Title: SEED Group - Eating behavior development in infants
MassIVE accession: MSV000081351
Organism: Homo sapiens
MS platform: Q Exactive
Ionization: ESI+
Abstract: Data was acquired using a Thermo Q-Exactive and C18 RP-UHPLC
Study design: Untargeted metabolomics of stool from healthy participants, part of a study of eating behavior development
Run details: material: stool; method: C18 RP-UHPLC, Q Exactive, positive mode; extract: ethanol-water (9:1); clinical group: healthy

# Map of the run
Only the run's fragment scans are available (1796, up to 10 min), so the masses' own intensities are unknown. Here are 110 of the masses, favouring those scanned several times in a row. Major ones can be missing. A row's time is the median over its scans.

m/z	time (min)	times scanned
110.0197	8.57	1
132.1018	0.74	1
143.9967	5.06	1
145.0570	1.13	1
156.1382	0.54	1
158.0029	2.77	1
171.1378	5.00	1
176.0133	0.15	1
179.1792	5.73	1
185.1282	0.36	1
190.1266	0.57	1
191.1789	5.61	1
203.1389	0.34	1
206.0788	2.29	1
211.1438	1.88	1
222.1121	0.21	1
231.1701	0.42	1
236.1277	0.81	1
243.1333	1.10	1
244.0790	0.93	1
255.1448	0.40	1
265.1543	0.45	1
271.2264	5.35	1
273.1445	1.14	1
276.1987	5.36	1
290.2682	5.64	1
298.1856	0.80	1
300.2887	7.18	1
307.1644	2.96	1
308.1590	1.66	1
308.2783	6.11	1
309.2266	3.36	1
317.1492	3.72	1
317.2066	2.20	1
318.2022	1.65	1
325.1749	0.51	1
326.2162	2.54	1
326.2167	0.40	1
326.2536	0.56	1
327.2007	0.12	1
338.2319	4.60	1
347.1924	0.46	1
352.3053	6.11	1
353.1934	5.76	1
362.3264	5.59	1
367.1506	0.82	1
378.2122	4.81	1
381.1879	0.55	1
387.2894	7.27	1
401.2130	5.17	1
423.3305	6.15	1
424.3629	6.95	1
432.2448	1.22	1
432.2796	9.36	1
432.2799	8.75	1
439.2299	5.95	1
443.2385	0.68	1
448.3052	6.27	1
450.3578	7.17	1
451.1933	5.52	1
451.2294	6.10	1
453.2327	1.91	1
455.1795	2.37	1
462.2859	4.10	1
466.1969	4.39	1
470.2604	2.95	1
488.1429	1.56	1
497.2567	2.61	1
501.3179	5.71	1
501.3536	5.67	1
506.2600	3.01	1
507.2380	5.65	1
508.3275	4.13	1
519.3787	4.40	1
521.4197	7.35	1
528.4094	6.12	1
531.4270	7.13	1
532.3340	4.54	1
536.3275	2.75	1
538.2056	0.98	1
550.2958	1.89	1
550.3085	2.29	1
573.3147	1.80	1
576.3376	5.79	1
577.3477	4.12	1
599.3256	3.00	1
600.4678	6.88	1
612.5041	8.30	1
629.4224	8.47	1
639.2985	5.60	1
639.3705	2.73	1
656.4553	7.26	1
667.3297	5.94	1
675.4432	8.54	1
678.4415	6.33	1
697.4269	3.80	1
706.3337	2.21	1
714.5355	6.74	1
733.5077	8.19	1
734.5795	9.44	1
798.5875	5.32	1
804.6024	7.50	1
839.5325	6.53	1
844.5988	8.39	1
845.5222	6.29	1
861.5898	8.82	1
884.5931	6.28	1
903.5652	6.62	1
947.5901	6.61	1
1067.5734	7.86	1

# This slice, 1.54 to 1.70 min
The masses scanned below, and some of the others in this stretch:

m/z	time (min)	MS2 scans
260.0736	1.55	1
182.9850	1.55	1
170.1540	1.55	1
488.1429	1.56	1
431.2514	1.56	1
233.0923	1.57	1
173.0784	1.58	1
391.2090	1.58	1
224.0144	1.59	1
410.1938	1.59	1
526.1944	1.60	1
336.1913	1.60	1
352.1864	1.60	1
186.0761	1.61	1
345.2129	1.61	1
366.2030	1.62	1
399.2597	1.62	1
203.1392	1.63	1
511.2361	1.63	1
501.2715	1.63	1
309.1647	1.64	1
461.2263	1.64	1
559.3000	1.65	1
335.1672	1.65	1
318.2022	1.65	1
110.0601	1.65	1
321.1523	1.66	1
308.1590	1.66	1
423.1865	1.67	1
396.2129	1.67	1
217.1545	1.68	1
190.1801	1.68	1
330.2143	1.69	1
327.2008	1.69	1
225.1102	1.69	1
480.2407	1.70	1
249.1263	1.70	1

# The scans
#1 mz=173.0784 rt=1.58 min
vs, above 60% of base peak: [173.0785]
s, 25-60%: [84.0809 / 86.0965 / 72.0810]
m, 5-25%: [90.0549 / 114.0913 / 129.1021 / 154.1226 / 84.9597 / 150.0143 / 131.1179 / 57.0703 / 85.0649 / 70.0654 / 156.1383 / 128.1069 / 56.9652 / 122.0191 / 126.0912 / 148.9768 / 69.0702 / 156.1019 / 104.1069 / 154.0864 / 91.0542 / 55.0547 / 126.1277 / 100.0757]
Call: By mass alone: 100.0757 C5H10NO+, 70.0654 C4H8N+, 57.0703 C4H9+. Often a marker: 70.0654 (proline immonium); isomers are possible. Formula: undetermined. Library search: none.

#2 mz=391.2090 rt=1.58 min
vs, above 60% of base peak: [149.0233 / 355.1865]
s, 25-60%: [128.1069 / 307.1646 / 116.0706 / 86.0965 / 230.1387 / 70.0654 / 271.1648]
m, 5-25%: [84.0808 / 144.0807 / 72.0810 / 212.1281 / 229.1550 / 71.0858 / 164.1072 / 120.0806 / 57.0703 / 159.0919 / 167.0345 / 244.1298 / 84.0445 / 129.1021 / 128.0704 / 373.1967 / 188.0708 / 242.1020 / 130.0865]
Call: C17H31N2O8+; most likely C17H30N2O8 as [M+H]+. No structure assigned. This scan alone may not settle the call. (p = 0.77).
Assigned peaks:
- 57.0703: C4H9+
- 70.0654: C4H8N+
- 71.0858: C5H11+
- 72.0810: C4H10N+
- 84.0445: C4H6NO+
- 84.0808: C5H10N+
- 86.0965: C5H12N+
- 116.0706: C5H10NO2+
- 120.0806: C8H10N+
- 128.0704: C6H10NO2+
- 128.1069: C7H14NO+
- 129.1021: C6H13N2O+
- 130.0865: C6H12NO2+
- 144.0807: C10H10N+
- 149.0233: C8H5O3+
- 159.0919: C10H11N2+
- 164.1072: C10H14NO+
- 167.0345: C8H7O4+
- 188.0708: C11H10NO2+
- 212.1281: C11H18NO3+
- 229.1550: C11H21N2O3+
- 230.1387: C11H20NO4+
- 242.1020: C11H16NO5+
- 271.1648: C13H23N2O4+
- 307.1646: C16H23N2O4+
- 355.1865: C17H27N2O6+ (loss of 2 H2O)
- 373.1967: C17H29N2O7+ (loss of H2O)
Possible structures for C17H30N2O8 [M+H]+ (probability):
- 0.11 CC(C)CC(NCC(=O)C(O)C(O)C(O)CO)C(=O)N1CCCC1C(=O)O (in silico)
- 0.89 something else

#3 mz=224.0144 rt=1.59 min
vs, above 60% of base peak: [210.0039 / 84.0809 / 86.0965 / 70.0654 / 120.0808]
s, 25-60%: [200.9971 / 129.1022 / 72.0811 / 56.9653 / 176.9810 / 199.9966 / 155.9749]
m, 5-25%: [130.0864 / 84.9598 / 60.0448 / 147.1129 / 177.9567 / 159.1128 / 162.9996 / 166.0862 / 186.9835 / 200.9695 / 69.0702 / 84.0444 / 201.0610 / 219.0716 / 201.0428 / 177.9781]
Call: Formula: undetermined. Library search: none.

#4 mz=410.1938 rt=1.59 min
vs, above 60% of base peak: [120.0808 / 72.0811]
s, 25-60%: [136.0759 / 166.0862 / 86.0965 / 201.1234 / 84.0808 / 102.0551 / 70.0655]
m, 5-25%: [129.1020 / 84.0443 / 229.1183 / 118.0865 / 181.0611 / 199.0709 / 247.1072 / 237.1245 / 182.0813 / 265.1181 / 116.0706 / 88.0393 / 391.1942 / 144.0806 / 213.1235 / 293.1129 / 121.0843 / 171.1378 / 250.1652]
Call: By mass alone: 144.0806 C10H10N+, 136.0759 C8H10NO+, 120.0808 C8H10N+, 118.0865 C5H12NO2+, 116.0706 C5H10NO2+, 102.0551 C4H8NO2+, 88.0393 C3H6NO2+, 86.0965 C5H12N+, 84.0808 C5H10N+, 84.0443 C4H6NO+, 72.0811 C4H10N+, 70.0655 C4H8N+. Often a marker: 136.0759 (tyrosine immonium), 120.0808 (phenylalanine immonium), 86.0965 (leucine or isoleucine immonium); isomers are possible. Formula: undetermined. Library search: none.

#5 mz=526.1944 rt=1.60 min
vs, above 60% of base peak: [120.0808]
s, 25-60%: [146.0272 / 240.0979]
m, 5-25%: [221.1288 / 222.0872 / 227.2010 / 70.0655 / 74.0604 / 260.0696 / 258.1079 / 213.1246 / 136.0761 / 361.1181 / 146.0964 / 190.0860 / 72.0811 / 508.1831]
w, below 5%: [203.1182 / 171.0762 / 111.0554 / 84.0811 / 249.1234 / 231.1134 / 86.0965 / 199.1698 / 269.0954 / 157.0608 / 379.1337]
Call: By mass alone: 146.0964 C10H12N+, 136.0761 C8H10NO+, 120.0808 C8H10N+, 74.0604 C3H8NO+, 72.0811 C4H10N+, 70.0655 C4H8N+. Often a marker: 120.0808 (phenylalanine immonium); isomers are possible. Ranked ion formulas (unconfirmed): C23H33N3O9P+, score 0.24. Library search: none.

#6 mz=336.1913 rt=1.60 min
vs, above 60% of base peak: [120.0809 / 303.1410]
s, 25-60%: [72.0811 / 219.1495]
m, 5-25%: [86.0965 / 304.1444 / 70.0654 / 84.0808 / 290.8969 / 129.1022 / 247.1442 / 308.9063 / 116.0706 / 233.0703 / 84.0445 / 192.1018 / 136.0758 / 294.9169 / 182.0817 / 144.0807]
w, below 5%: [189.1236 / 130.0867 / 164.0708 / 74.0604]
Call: C17H26N3O4+; most likely C17H25N3O4 as [M+H]+. No structure assigned. (p = 0.94).
Assigned peaks:
- 70.0654: C4H8N+
- 72.0811: C4H10N+
- 74.0604: C3H8NO+
- 84.0445: C4H6NO+
- 84.0808: C5H10N+
- 86.0965: C5H12N+
- 116.0706: C5H10NO2+
- 120.0809: C8H10N+
- 129.1022: C6H13N2O+
- 130.0867: C6H12NO2+
- 136.0758: C8H10NO+
- 144.0807: C10H10N+
- 164.0708: C9H10NO2+
- 182.0817: C9H12NO3+
- 189.1236: C8H17N2O3+
- 192.1018: C11H14NO2+
- 219.1495: C13H19N2O+
- 247.1442: C14H19N2O2+ (loss of C3H7NO2)
Possible structures for C17H25N3O4 [M+H]+ (probability):
- 0.45 Phe-Val-Ala, CC(NC(=O)C(NC(=O)C(N)Cc1ccccc1)C(C)C)C(=O)O
- 0.08 Phe-Ala-Val, CC(NC(=O)C(N)Cc1ccccc1)C(=O)NC(C(=O)O)C(C)C
- 0.47 something else

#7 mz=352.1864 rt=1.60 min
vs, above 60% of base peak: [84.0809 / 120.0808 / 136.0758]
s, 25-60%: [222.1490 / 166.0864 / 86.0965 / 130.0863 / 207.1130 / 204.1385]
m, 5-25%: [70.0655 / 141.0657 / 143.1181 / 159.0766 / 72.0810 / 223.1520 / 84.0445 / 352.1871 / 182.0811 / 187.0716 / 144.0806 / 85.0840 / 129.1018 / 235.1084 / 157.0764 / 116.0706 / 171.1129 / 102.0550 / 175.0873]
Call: Ion formula probably C17H26N3O5+. (p = 0.68).
Assigned peaks:
- 70.0655: C4H8N+
- 72.0810: C4H10N+
- 84.0445: C4H6NO+
- 84.0809: C5H10N+
- 86.0965: C5H12N+
- 102.0550: C4H8NO2+
- 116.0706: C5H10NO2+
- 120.0808: C8H10N+
- 129.1018: C6H13N2O+
- 130.0863: C6H12NO2+
- 136.0758: C8H10NO+
- 141.0657: C6H9N2O2+
- 143.1181: C7H15N2O+
- 144.0806: C10H10N+
- 157.0764: C10H9N2+
- 159.0766: C6H11N2O3+
- 166.0864: C9H12NO2+
- 171.1129: C8H15N2O2+
- 175.0873: C10H11N2O+
- 182.0811: C9H12NO3+
- 187.0716: C7H11N2O4+
- 204.1385: C13H18NO+
- 207.1130: C11H15N2O2+
- 222.1490: C13H20NO2+
- 235.1084: C12H15N2O3+
- 352.1871: C17H26N3O5+ (precursor)
Possible structures for C17H25N3O5 [M+H]+ (probability):
- 0.15 Gly-Leu-Tyr, CC(C)CC(NC(=O)CN)C(=O)NC(Cc1ccc(O)cc1)C(=O)O
- 0.06 Tyr-Ala-Val, CC(NC(=O)C(N)Cc1ccc(O)cc1)C(=O)NC(C(=O)O)C(C)C
- 0.05 Gly-Ile-Tyr, CCC(C)C(NC(=O)CN)C(=O)NC(Cc1ccc(O)cc1)C(=O)O
- 0.03 Ile-Gly-Tyr, CCC(C)C(N)C(=O)NCC(=O)NC(Cc1ccc(O)cc1)C(=O)O
- 0.71 something else

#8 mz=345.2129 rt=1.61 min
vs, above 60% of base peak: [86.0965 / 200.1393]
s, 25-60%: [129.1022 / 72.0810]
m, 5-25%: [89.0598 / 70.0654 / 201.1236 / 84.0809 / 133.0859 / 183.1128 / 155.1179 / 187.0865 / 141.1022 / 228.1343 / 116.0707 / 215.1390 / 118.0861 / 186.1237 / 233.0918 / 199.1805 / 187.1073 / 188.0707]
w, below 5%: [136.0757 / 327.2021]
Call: [M+H]+ of C15H28N4O5; a weak lead is Asn-Ile-Val, CCC(C)C(NC(=O)C(N)CC(N)=O)C(=O)NC(C(=O)O)C(C)C or something close to it. (p = 0.52).
Assigned peaks:
- 70.0654: C4H8N+
- 72.0810: C4H10N+
- 84.0809: C5H10N+
- 86.0965: C5H12N+
- 89.0598: C4H9O2+
- 116.0707: C5H10NO2+
- 118.0861: C5H12NO2+
- 129.1022: C6H13N2O+
- 136.0757: C8H10NO+
- 141.1022: C7H13N2O+
- 155.1179: C8H15N2O+
- 183.1128: C9H15N2O2+
- 186.1237: C8H16N3O2+
- 187.0865: C11H11N2O+
- 187.1073: C8H15N2O3+
- 188.0707: C11H10NO2+
- 199.1805: C11H23N2O+
- 200.1393: C9H18N3O2+
- 201.1236: C9H17N2O3+
- 215.1390: C10H19N2O3+
- 228.1343: C10H18N3O3+
- 327.2021: C15H27N4O4+ (loss of H2O)
Possible structures for C15H28N4O5 [M+H]+ (probability):
- 0.29 Asn-Ile-Val, CCC(C)C(NC(=O)C(N)CC(N)=O)C(=O)NC(C(=O)O)C(C)C
- 0.07 Asn-Leu-Val, CC(C)CC(NC(=O)C(N)CC(N)=O)C(=O)NC(C(=O)O)C(C)C
- 0.64 something else

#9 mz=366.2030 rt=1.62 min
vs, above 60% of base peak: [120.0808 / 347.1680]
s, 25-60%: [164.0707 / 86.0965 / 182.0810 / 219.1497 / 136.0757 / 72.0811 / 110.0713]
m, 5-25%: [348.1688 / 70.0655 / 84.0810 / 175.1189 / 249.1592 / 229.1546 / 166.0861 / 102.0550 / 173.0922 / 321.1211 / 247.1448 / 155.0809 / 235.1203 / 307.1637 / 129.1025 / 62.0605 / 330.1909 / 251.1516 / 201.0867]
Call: C18H28N3O5+; most likely C18H27N3O5 as [M+H]+. No structure assigned. (p = 0.89).
Assigned peaks:
- 62.0605: C2H8NO+
- 70.0655: C4H8N+
- 72.0811: C4H10N+
- 84.0810: C5H10N+
- 86.0965: C5H12N+
- 102.0550: C4H8NO2+
- 110.0713: C5H8N3+
- 120.0808: C8H10N+
- 129.1025: C6H13N2O+
- 136.0757: C8H10NO+
- 155.0809: C7H11N2O2+
- 164.0707: C9H10NO2+
- 166.0861: C9H12NO2+
- 173.0922: C7H13N2O3+
- 182.0810: C9H12NO3+
- 201.0867: C8H13N2O4+
- 219.1497: C13H19N2O+
- 229.1546: C11H21N2O3+
- 247.1448: C14H19N2O2+
- 249.1592: C14H21N2O2+
- 307.1637: C16H23N2O4+ (loss of C2H5NO)

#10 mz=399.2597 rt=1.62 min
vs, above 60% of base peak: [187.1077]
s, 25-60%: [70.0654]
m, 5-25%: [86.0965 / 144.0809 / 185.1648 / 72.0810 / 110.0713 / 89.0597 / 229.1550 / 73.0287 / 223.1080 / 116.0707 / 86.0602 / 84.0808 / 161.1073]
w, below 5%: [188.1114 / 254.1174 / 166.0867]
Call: C19H35N4O5+; most likely C19H34N4O5 as [M+H]+. No structure assigned. (p = 0.96).
Assigned peaks:
- 70.0654: C4H8N+
- 72.0810: C4H10N+
- 73.0287: C3H5O2+
- 84.0808: C5H10N+
- 86.0602: C4H8NO+
- 86.0965: C5H12N+
- 110.0713: C5H8N3+
- 116.0707: C5H10NO2+
- 144.0809: C10H10N+
- 161.1073: C10H13N2+
- 166.0867: C9H12NO2+
- 185.1648: C10H21N2O+
- 187.1077: C8H15N2O3+
- 223.1080: C11H15N2O3+
- 229.1550: C11H21N2O3+
Possible structures for C19H34N4O5 [M+H]+ (probability):
- 0.06 CC(C)CC(N)C(=O)NC(C(=O)N1CCCC1C(=O)NC(C)C(=O)O)C(C)C (in silico)
- 0.04 CCC(C)C(N)C(=O)NC(C(=O)N1CCCC1C(=O)NC(C)C(=O)O)C(C)C (in silico)
- 0.04 CCC(C)C(NC(=O)C(N)C(C)C)C(=O)N1CCCC1C(=O)NC(C)C(=O)O (in silico)
- 0.86 something else

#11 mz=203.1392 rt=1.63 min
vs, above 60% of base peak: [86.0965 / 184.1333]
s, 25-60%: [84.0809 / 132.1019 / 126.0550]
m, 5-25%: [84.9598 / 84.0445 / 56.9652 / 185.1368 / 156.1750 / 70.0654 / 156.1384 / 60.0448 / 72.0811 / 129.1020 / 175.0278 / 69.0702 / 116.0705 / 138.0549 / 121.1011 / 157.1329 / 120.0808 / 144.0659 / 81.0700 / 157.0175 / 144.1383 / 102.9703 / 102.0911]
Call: C9H19N2O3+; most likely C9H18N2O3 as [M+H]+. No structure assigned. (p = 0.71).
Assigned peaks:
- 60.0448: C2H6NO+
- 69.0702: C5H9+
- 70.0654: C4H8N+
- 72.0811: C4H10N+
- 81.0700: C6H9+
- 84.0445: C4H6NO+
- 84.0809: C5H10N+
- 86.0965: C5H12N+
- 102.0911: C5H12NO+
- 116.0705: C5H10NO2+ (loss of C4H9NO)
- 120.0808: C8H10N+
- 126.0550: C6H8NO2+
- 129.1020: C6H13N2O+ (loss of C3H6O2)
- 132.1019: C6H14NO2+ (loss of C3H5NO)
- 144.0659: C6H10NO3+ (loss of C3H9N)
- 144.1383: C8H18NO+ (loss of CHNO2)
- 157.1329: C8H17N2O+ (loss of CH2O2)
Possible structures for C9H18N2O3 [M+H]+ (probability):
- 0.05 Ala-Ile, CCC(C)C(NC(=O)C(C)N)C(=O)O
- 0.04 2-(3-aminopropanoylamino)-3-methylpentanoic acid, CCC(C)C(NC(=O)CCN)C(=O)O
- 0.04 Ala-Leu, CC(C)CC(NC(=O)C(C)N)C(=O)O
- 0.87 something else

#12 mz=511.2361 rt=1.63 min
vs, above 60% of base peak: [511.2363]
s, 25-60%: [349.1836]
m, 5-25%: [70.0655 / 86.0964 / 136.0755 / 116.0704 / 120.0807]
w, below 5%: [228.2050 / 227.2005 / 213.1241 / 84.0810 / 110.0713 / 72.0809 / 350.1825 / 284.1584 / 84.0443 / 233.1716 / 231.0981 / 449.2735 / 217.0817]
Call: Neutral losses: C6H10O5 to 349.1836. By mass alone: 120.0807 C8H10N+, 116.0704 C5H10NO2+, 86.0964 C5H12N+, 84.0810 C5H10N+, 84.0443 C4H6NO+, 72.0809 C4H10N+, 70.0655 C4H8N+. Often a marker: 120.0807 (phenylalanine immonium), 86.0964 (leucine or isoleucine immonium), 70.0655 (proline immonium); isomers are possible. Formula: undetermined. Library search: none.

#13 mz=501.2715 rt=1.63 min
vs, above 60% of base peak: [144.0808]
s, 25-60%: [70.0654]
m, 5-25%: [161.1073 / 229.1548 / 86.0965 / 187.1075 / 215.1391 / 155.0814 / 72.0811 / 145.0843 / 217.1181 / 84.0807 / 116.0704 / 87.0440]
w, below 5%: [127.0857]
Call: By mass alone: 161.1073 C10H13N2+, 144.0808 C10H10N+, 116.0704 C5H10NO2+, 87.0440 C4H7O2+, 86.0965 C5H12N+, 84.0807 C5H10N+, 72.0811 C4H10N+, 70.0654 C4H8N+. Often a marker: 86.0965 (leucine or isoleucine immonium), 70.0654 (proline immonium); isomers are possible. Formula: undetermined. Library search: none.

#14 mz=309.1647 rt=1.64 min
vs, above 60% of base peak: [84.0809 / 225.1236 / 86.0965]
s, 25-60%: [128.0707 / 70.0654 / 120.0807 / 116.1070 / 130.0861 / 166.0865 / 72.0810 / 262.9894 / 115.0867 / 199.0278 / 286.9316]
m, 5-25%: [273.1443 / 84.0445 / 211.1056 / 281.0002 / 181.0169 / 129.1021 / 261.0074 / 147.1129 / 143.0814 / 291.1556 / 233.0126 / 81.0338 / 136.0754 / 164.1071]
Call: Ion formula probably C12H25N2O7+. (p = 0.84).
Assigned peaks:
- 70.0654: C4H8N+
- 72.0810: C4H10N+
- 81.0338: C5H5O+
- 84.0445: C4H6NO+
- 84.0809: C5H10N+
- 86.0965: C5H12N+
- 115.0867: C5H11N2O+
- 116.1070: C6H14NO+
- 120.0807: C8H10N+
- 128.0707: C6H10NO2+
- 129.1021: C6H13N2O+
- 130.0861: C6H12NO2+
- 136.0754: C8H10NO+
- 143.0814: C6H11N2O2+
- 147.1129: C6H15N2O2+
- 164.1071: C10H14NO+
- 166.0865: C9H12NO2+
- 225.1236: C11H17N2O3+
- 273.1443: C12H21N2O5+ (loss of 2 H2O)
- 291.1556: C12H23N2O6+ (loss of H2O)
Possible structures for C12H24N2O7 [M+H]+ (probability):
- 0.36 fructosyl-lysine, NC(CCCCNCC(=O)C(O)C(O)C(O)CO)C(=O)O
- 0.04 NC(CCCCNCC1(O)OCC(O)C(O)C1O)C(=O)O
- 0.03 NCCCCC(NCC1(O)OCC(O)C(O)C1O)C(=O)O
- 0.57 something else

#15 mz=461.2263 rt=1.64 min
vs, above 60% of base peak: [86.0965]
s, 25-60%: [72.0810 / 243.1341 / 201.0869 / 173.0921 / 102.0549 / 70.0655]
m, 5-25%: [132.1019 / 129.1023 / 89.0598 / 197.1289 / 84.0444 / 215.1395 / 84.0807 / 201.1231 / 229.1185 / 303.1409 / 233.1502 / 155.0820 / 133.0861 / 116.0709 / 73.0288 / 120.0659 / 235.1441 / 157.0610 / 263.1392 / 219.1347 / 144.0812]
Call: C19H33N4O9+; most likely C19H32N4O9 as [M+H]+. No structure assigned. (p = 0.93). Likely class: Polypeptides.
Assigned peaks:
- 70.0655: C4H8N+
- 72.0810: C4H10N+
- 73.0288: C3H5O2+
- 84.0444: C4H6NO+
- 84.0807: C5H10N+
- 86.0965: C5H12N+
- 89.0598: C4H9O2+
- 102.0549: C4H8NO2+
- 116.0709: C5H10NO2+
- 120.0659: C4H10NO3+
- 129.1023: C6H13N2O+
- 132.1019: C6H14NO2+
- 144.0812: C10H10N+
- 155.0820: C7H11N2O2+
- 157.0610: C6H9N2O3+
- 173.0921: C7H13N2O3+
- 197.1289: C10H17N2O2+
- 201.0869: C8H13N2O4+
- 201.1231: C9H17N2O3+
- 215.1395: C10H19N2O3+
- 219.1347: C9H19N2O4+
- 229.1185: C10H17N2O4+
- 233.1502: C10H21N2O4+
- 235.1441: C13H19N2O2+
- 243.1341: C11H19N2O4+
- 263.1392: C14H19N2O3+
- 303.1409: C9H23N2O9+

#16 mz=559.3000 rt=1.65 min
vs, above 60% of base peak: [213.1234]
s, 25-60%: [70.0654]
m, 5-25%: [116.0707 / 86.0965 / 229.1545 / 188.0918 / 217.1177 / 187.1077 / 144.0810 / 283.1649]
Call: Ion formula probably C25H43N4O10+. Another ion of the same compound would help confirm this. (p = 0.57).
Assigned peaks:
- 70.0654: C4H8N+
- 86.0965: C5H12N+
- 116.0707: C5H10NO2+
- 144.0810: C10H10N+
- 187.1077: C8H15N2O3+
- 188.0918: C8H14NO4+
- 213.1234: C10H17N2O3+
- 217.1177: C9H17N2O4+
- 229.1545: C11H21N2O3+
- 283.1649: C14H23N2O4+

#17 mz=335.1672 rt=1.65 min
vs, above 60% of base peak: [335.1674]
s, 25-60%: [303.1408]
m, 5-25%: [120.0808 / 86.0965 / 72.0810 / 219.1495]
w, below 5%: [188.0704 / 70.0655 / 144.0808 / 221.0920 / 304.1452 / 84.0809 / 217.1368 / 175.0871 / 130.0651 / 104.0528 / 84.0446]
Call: Neutral losses: CH4O to 303.1408. By mass alone: 130.0651 C9H8N+, 120.0808 C8H10N+, 86.0965 C5H12N+, 84.0809 C5H10N+, 84.0446 C4H6NO+, 72.0810 C4H10N+, 70.0655 C4H8N+. Often a marker: 120.0808 (phenylalanine immonium), 86.0965 (leucine or isoleucine immonium); isomers are possible. Formula: undetermined. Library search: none.

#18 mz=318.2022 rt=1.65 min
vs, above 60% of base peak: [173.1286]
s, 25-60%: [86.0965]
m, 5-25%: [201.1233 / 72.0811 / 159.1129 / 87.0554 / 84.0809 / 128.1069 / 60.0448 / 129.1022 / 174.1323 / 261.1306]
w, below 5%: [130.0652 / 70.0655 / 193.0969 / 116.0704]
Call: C14H28N3O5+; most likely C14H27N3O5 as [M+H]+. No structure assigned. (p = 0.96).
Assigned peaks:
- 60.0448: C2H6NO+
- 70.0655: C4H8N+
- 72.0811: C4H10N+
- 84.0809: C5H10N+
- 86.0965: C5H12N+
- 87.0554: C3H7N2O+
- 116.0704: C5H10NO2+
- 128.1069: C7H14NO+
- 129.1022: C6H13N2O+
- 130.0652: C9H8N+
- 159.1129: C7H15N2O2+
- 173.1286: C8H17N2O2+
- 201.1233: C9H17N2O3+
Possible structures for C14H27N3O5 [M+H]+ (probability):
- 0.35 Ser-Ile-Val, CCC(C)C(NC(=O)C(N)CO)C(=O)NC(C(=O)O)C(C)C
- 0.11 Ser-Leu-Val, CC(C)CC(NC(=O)C(N)CO)C(=O)NC(C(=O)O)C(C)C
- 0.54 something else

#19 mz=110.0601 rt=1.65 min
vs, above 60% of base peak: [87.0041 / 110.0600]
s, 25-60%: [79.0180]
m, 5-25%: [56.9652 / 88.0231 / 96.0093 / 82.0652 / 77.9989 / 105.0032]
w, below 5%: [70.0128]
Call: Ion formula C6H8NO+; adduct and structure open. May be an in-source fragment. Much of the strong signal is not assigned to this ion.

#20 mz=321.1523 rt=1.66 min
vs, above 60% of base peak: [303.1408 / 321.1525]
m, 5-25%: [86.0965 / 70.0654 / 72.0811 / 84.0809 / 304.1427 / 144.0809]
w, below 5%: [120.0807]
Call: By mass alone: 86.0965 C5H12N+, 84.0809 C5H10N+, 72.0811 C4H10N+, 70.0654 C4H8N+. Often a marker: 86.0965 (leucine or isoleucine immonium), 70.0654 (proline immonium); isomers are possible. Formula: undetermined. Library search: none.

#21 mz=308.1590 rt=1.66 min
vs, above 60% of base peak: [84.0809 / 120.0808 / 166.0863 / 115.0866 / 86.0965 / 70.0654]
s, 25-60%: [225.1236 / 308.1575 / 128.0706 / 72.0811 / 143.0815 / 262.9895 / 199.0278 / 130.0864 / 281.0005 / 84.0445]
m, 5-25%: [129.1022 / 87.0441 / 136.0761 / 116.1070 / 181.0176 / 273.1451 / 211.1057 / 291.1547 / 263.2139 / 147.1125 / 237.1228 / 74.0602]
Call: Ion formula probably C13H23N3NaO4+. Another ion of the same compound would help confirm this. (p = 0.50).
Assigned peaks:
- 70.0654: C4H8N+
- 72.0811: C4H10N+
- 74.0602: C3H8NO+
- 84.0445: C4H6NO+
- 84.0809: C5H10N+
- 86.0965: C5H12N+
- 87.0441: C4H7O2+
- 115.0866: C5H11N2O+
- 116.1070: C6H14NO+
- 120.0808: C8H10N+
- 128.0706: C6H10NO2+
- 129.1022: C6H13N2O+
- 130.0864: C6H12NO2+
- 136.0761: C8H10NO+
- 143.0815: C6H11N2O2+
- 147.1125: C6H15N2O2+
- 166.0863: C9H12NO2+
- 211.1057: C8H16N2NaO3+ (loss of C5H7NO)
- 225.1236: C11H17N2O3+ (loss of C2H6NNaO)
- 237.1228: C12H17N2O3+
- 291.1547: C13H22N3NaO3+•
- 308.1575: C13H23N3NaO4+ (precursor)

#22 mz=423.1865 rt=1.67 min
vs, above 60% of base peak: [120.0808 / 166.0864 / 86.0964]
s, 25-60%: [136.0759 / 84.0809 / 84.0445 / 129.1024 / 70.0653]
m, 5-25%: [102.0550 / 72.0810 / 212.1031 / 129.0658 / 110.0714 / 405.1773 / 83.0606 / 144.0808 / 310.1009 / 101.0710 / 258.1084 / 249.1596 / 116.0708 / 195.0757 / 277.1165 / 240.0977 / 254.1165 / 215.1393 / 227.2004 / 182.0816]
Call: C19H27N4O7+; most likely C19H26N4O7 as [M+H]+. No structure assigned. (p = 0.97).
Assigned peaks:
- 70.0653: C4H8N+
- 72.0810: C4H10N+
- 83.0606: C4H7N2+
- 84.0445: C4H6NO+
- 84.0809: C5H10N+
- 86.0964: C5H12N+
- 101.0710: C4H9N2O+
- 102.0550: C4H8NO2+
- 110.0714: C5H8N3+
- 116.0708: C5H10NO2+
- 120.0808: C8H10N+
- 129.0658: C5H9N2O2+
- 129.1024: C6H13N2O+
- 136.0759: C8H10NO+
- 144.0808: C10H10N+
- 166.0864: C9H12NO2+
- 182.0816: C9H12NO3+
- 195.0757: C9H11N2O3+
- 212.1031: C9H14N3O3+
- 215.1393: C10H19N2O3+
- 240.0977: C10H14N3O4+
- 249.1596: C14H21N2O2+
- 258.1084: C10H16N3O5+
- 405.1773: C19H25N4O6+ (loss of H2O)
Possible structures for C19H26N4O7 [M+H]+ (probability):
- 0.27 Gln-Glu-Phe, NC(=O)CCC(N)C(=O)NC(CCC(=O)O)C(=O)NC(Cc1ccccc1)C(=O)O
- 0.10 Glu-Gln-Phe, NC(=O)CCC(NC(=O)C(N)CCC(=O)O)C(=O)NC(Cc1ccccc1)C(=O)O
- 0.63 something else

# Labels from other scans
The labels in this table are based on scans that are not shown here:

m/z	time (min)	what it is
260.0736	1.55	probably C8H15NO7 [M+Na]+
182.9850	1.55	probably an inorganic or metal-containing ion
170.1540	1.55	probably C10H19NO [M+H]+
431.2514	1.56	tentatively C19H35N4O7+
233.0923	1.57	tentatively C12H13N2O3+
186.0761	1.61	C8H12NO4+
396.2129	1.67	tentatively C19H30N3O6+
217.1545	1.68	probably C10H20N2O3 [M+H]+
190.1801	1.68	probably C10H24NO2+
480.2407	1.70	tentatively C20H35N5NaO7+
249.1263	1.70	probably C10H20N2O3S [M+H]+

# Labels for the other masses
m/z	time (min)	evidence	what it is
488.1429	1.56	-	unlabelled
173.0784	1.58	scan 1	unlabelled
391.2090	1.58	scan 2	probably C17H30N2O8 [M+H]+
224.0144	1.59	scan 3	unlabelled
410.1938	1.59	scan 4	unlabelled
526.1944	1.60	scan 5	unlabelled
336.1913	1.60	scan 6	probably C17H25N3O4 [M+H]+
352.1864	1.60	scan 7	tentatively C17H26N3O5+
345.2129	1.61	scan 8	tentatively Asn-Ile-Val or an isomer, C15H28N4O5 [M+H]+
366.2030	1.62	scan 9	probably C18H27N3O5 [M+H]+
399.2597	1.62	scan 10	probably C19H34N4O5 [M+H]+
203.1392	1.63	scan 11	probably C9H18N2O3 [M+H]+
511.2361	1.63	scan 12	unlabelled
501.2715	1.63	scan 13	unlabelled
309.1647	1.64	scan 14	tentatively C12H25N2O7+
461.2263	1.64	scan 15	probably C19H32N4O9 [M+H]+
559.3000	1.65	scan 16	tentatively C25H43N4O10+
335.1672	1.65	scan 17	unlabelled
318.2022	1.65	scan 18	probably C14H27N3O5 [M+H]+
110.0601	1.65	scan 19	probably C6H8NO+ (the spectrum may be mixed)
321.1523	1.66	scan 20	unlabelled
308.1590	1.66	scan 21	tentatively C13H23N3NaO4+
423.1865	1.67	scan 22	probably C19H26N4O7 [M+H]+
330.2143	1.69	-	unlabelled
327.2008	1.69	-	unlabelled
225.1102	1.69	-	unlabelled